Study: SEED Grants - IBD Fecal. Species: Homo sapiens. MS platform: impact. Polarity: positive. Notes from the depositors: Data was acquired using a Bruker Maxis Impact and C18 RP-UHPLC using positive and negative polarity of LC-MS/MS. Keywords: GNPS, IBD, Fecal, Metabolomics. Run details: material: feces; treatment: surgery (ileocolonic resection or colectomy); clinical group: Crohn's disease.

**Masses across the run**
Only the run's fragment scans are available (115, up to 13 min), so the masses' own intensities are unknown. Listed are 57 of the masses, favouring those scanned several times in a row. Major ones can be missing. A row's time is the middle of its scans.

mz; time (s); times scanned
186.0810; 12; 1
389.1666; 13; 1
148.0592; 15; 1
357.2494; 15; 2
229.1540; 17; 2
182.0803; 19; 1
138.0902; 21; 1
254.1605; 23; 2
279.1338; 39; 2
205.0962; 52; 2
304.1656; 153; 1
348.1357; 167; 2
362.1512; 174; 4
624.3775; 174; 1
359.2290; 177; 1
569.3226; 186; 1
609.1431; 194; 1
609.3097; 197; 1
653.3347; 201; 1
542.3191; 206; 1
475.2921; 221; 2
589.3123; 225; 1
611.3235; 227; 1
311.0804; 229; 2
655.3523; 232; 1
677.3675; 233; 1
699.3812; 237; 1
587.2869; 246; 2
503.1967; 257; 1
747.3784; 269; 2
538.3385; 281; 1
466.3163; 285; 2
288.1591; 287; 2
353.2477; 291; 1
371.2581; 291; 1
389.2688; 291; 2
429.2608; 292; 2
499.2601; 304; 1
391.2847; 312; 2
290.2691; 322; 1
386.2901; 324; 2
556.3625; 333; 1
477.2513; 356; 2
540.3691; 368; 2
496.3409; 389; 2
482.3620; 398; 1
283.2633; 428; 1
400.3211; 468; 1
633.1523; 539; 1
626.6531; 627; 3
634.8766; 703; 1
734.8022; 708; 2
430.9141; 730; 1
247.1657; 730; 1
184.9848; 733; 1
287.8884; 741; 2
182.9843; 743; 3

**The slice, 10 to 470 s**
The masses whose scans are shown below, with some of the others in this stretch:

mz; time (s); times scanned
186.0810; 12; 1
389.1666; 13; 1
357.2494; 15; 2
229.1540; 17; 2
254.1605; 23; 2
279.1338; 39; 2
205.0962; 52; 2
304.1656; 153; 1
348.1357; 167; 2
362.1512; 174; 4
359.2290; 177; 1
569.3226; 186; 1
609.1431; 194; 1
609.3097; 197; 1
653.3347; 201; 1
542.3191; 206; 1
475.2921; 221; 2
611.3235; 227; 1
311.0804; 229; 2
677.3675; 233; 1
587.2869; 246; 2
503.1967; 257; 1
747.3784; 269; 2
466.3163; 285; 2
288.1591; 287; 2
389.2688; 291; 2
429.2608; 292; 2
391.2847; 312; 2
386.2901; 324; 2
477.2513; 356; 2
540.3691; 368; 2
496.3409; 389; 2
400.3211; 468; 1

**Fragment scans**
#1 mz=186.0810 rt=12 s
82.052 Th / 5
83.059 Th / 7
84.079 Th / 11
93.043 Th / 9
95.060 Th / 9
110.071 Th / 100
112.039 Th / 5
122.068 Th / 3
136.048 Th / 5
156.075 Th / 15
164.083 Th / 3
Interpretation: Fragments with one fitting formula: 95.060 C5H7N2+, 93.043 C5H5N2+. Formula candidates: C6H12N5S+, score 0.42. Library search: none.

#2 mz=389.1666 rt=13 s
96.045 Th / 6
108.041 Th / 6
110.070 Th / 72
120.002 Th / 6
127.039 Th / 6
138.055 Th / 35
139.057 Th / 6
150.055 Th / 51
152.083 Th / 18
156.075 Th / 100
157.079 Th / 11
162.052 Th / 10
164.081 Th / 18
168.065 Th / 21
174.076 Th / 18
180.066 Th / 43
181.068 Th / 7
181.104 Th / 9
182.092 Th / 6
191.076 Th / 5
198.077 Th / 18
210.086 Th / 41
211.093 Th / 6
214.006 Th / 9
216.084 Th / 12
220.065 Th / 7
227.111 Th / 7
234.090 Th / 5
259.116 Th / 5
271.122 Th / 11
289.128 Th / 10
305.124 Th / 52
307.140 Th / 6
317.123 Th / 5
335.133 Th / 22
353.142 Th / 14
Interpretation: Ion C15H25N4O8+, likely [M+H]+ of C15H24N4O8; structure open.
Ranked candidates for C15H24N4O8 [M+H]+: O=C(CCNCC(=O)C(O)C(O)C(O)CO)NC(Cc1cnc[nH]1)C(=O)O (in silico) 0.17 | O=C(CCNCC1(O)OC(CO)C(O)C1O)NC(Cc1cnc[nH]1)C(=O)O (in silico) 0.03 | something else 0.80
Peaks: 110.070: C5H8N3+ | 127.039: C6H7O3+ | 150.055: C8H8NO2+ | 152.083: C9H12O2+• | 164.081: C8H10N3O+ | 168.065: C8H10NO3+ | 174.076: C7H12NO4+ | 182.092: C8H12N3O2+ | 191.076: C5H11N4O4+ | 198.077: C12H10N2O+• | 210.086: C9H12N3O3+ | 271.122: C7H19N4O7+ | 305.124: C14H17N4O4+ | 307.140: C14H19N4O4+ | 335.133: C15H19N4O5+ loss of 3 H2O | 353.142: C15H21N4O6+ loss of 2 H2O

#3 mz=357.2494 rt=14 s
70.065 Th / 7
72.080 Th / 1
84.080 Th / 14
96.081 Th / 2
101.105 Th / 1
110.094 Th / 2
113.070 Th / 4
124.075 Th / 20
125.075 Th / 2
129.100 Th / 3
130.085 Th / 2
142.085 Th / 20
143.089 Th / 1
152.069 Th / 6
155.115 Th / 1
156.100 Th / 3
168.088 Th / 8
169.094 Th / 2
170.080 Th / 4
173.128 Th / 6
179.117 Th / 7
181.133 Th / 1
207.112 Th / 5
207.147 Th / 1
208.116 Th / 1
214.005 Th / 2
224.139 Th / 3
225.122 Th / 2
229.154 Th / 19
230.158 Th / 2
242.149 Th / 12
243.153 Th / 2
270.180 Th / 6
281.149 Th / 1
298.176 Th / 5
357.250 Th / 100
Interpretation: Tentative composition C17H33N4O4+. This spectrum alone may not be enough to confirm it.
Peaks: 70.065: C4H8N+ | 72.080: C4H10N+ | 84.080: C5H10N+ | 96.081: C6H10N+ | 113.070: C5H9N2O+ | 124.075: C7H10NO+ | 129.100: C6H13N2O+ | 130.085: C6H12NO2+ | 142.085: C7H12NO2+ | 152.069: C8H10NO2+ | 156.100: C8H14NO2+ | 168.088: C8H12N2O2+• | 170.080: C8H12NO3+ | 173.128: C8H17N2O2+ | 179.117: C10H15N2O+ | 181.133: C10H17N2O+ | 207.147: C12H19N2O+ | 225.122: C11H17N2O3+ | 229.154: C11H21N2O3+ | 242.149: C11H20N3O3+ | 270.180: C13H24N3O3+ loss of C4H9NO | 298.176: C14H24N3O4+ loss of C3H9N | 357.250: C17H33N4O4+ precursor

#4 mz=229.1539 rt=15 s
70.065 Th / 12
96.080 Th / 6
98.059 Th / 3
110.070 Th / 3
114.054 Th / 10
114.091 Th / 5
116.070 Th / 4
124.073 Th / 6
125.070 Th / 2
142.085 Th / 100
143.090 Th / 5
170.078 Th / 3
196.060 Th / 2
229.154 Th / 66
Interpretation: Tentatively Tmap, CC(C(=O)N1CCCC1C(=O)[O-])[N+](C)(C)C (C11H21N2O3, [M]+).
Ranked candidates: Tmap, CC(C(=O)N1CCCC1C(=O)[O-])[N+](C)(C)C as [M]+ 0.69 | C[N+](C)(C)CCC(=O)N1CCCC1C(=O)O as [M]+ (in silico) 0.03 | something else 0.28
Peaks: 70.065: C4H8N+ | 96.080: C6H10N+ | 114.054: C5H8NO2+ | 114.091: C6H12NO+ | 116.070: C5H10NO2+ | 142.085: C7H12NO2+ loss of C4H9NO | 229.154: C11H21N2O3+ precursor

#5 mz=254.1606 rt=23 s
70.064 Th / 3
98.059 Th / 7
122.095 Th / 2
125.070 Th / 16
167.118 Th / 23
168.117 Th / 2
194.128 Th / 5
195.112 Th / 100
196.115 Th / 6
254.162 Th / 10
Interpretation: Tentatively Verpacamide A, NC(N)=NCCCC1NC(=O)C2CCCN2C1=O or a related isomer (C11H19N5O2, [M+H]+). Likely class: Carboxylic acids and derivatives.
Peaks: 125.070: C6H9N2O+ | 167.118: C9H15N2O+ loss of C2H5N3O | 194.128: C10H16N3O+ loss of CH4N2O | 195.112: C10H15N2O2+ loss of CH5N3 | 254.162: C11H20N5O2+ precursor

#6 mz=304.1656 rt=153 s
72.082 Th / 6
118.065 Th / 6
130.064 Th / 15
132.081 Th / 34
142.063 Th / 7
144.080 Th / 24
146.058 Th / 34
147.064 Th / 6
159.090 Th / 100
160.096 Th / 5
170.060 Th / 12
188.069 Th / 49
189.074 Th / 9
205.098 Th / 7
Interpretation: Tentatively Val-trp, CC(C)C(N)C(=O)NC(Cc1c[nH]c2ccccc12)C(=O)O or a related isomer (C16H21N3O3, [M+H]+).
Peaks: 118.065: C8H8N+ | 130.064: C9H8N+ | 132.081: C9H10N+ | 144.080: C10H10N+ | 146.058: C9H8NO+ | 159.090: C10H11N2+ | 170.060: C11H8NO+ | 188.069: C11H10NO2+

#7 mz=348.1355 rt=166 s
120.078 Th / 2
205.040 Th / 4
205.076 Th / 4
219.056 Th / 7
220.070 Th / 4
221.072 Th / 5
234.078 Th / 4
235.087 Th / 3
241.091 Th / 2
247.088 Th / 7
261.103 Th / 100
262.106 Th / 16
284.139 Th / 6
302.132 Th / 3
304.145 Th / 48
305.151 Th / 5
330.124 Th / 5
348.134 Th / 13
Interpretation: [M+H]+ of C17H18FN3O4, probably Ofloxacin impurity e, CC1COc2c(N3CCNCC3)c(F)cc3c(=O)c(C(=O)O)cn1c23.
Ranked candidates for C17H18FN3O4 [M+H]+: Ofloxacin impurity e, CC1COc2c(N3CCNCC3)c(F)cc3c(=O)c(C(=O)O)cn1c23 0.76 | something else 0.24
Peaks: 219.056: C11H8FN2O2+ | 221.072: C11H10FN2O2+ | 261.103: C14H14FN2O2+ loss of C3H5NO2 | 304.145: C16H19FN3O2+ loss of CO2 | 330.124: C17H17FN3O3+ loss of H2O | 348.134: C17H19FN3O4+ precursor

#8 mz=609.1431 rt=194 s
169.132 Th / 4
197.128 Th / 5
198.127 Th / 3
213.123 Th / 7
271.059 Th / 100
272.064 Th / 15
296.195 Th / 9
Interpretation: Tentative composition C27H29O16+.
Ranked candidates for C27H28O16 [M+H]+: Apigenin 7-glucuronosyl-glucoside, O=C(O)C1OC(OCC2OC(Oc3cc(O)c4c(=O)cc(-c5ccc(O)cc5)oc4c3)C(O)C(O)C2O)C(O)C(O)C1O 0.11 | O=C(O)C1OC(Oc2cc3oc(-c4ccccc4)cc(=O)c3c(O)c2OC2OC(CO)C(O)C(O)C2O)C(O)C(O)C1O 0.06 | O=C(OC1OC(CO)C(O)C(O)C1O)C1OC(Oc2cc(O)c3c(=O)cc(-c4ccc(O)cc4)oc3c2)C(O)C(O)C1O 0.05 | something else 0.78
Peaks: 271.059: C15H11O5+

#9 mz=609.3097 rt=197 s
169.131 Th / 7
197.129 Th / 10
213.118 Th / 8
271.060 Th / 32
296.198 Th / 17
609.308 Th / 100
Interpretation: Ion C26H50NaO14+, likely [M+Na]+ of C26H50O14; structure open. Another ion of the same compound would help confirm this.
Peaks: 271.060: C15H11O5+ | 296.198: C17H28O4+• | 609.308: C26H50NaO14+ precursor

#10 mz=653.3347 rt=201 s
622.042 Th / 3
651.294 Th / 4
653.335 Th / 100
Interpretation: The ion is C28H54NaO15+. Another ion of the same compound would help confirm this.

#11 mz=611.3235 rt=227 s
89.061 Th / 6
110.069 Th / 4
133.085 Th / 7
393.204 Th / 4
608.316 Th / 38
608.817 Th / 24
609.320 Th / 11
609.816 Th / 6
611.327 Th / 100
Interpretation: Tentative composition C33H45N4O7+. The selected precursor is its M+2 isotope peak.

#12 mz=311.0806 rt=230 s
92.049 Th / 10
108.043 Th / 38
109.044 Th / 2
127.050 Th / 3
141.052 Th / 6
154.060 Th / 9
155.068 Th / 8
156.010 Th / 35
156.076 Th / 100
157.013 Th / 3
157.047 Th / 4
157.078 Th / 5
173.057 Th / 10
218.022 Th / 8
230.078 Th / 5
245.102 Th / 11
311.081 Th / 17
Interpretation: [M+H]+ of C12H14N4O4S, probably Sulfadimethoxine, COc1cc(NS(=O)(=O)c2ccc(N)cc2)nc(OC)n1. Likely class: Benzene and substituted derivatives.
Ranked candidates for C12H14N4O4S [M+H]+: Sulfadimethoxine, COc1cc(NS(=O)(=O)c2ccc(N)cc2)nc(OC)n1 0.79 | sulphamoprine, COc1cc(OC)nc(NS(=O)(=O)c2ccc(N)cc2)n1 0.09 | Sulfadoxine, COc1ncnc(NS(=O)(=O)c2ccc(N)cc2)c1OC 0.05 | something else 0.07
Peaks: 92.049: C6H6N+ (*c1ccc(N)cc1) | 108.043: C6H6NO+ | 154.060: C6H8N3O2+ (*Nc1cc(OC)nc(OC)n1) | 156.010: C6H6NO2S+ (*S(=O)(=O)c1ccc(N)cc1) | 156.076: C6H10N3O2+ (*Nc1cc(OC)nc(OC)n1) | 218.022: C6H8N3O4S+ (*S(=O)(=O)Nc1cc(OC)nc(OC)n1) | 245.102: C12H13N4O2+ loss of H2O2S | 311.081: C12H15N4O4S+ precursor

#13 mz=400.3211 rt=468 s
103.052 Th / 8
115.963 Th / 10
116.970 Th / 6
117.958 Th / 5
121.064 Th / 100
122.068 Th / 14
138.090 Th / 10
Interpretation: Formula candidates: C26H42NO2+, score 0.39. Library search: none.

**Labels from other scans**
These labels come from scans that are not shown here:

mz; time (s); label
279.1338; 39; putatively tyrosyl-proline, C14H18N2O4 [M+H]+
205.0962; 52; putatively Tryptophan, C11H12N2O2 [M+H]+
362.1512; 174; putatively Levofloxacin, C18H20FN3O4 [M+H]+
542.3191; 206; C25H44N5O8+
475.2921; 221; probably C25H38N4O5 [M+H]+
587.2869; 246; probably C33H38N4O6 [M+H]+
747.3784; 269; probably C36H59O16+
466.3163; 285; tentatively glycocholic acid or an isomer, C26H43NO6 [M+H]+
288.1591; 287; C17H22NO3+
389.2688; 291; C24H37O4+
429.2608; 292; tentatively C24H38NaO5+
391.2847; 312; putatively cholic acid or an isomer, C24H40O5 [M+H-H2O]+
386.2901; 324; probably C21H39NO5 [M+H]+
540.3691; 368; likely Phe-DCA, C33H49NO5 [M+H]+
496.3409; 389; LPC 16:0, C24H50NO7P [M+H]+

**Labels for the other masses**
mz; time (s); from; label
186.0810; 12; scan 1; unassigned
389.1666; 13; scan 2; probably C15H24N4O8 [M+H]+
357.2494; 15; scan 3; tentatively C17H33N4O4+
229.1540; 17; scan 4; tentatively Tmap, C11H21N2O3 [M]+
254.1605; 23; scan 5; tentatively Verpacamide A or an isomer, C11H19N5O2 [M+H]+
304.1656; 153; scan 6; tentatively Val-trp or an isomer, C16H21N3O3 [M+H]+
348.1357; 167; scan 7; likely Ofloxacin impurity e, C17H18FN3O4 [M+H]+
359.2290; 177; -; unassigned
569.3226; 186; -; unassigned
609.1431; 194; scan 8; tentatively C27H29O16+
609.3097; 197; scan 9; probably C26H50O14 [M+Na]+
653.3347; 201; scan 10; probably C28H54NaO15+
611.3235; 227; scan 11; perhaps an isotope peak of C33H45N4O7+
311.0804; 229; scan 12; likely Sulfadimethoxine, C12H14N4O4S [M+H]+, often an added standard
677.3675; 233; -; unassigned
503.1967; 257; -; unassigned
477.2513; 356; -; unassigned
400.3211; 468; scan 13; unassigned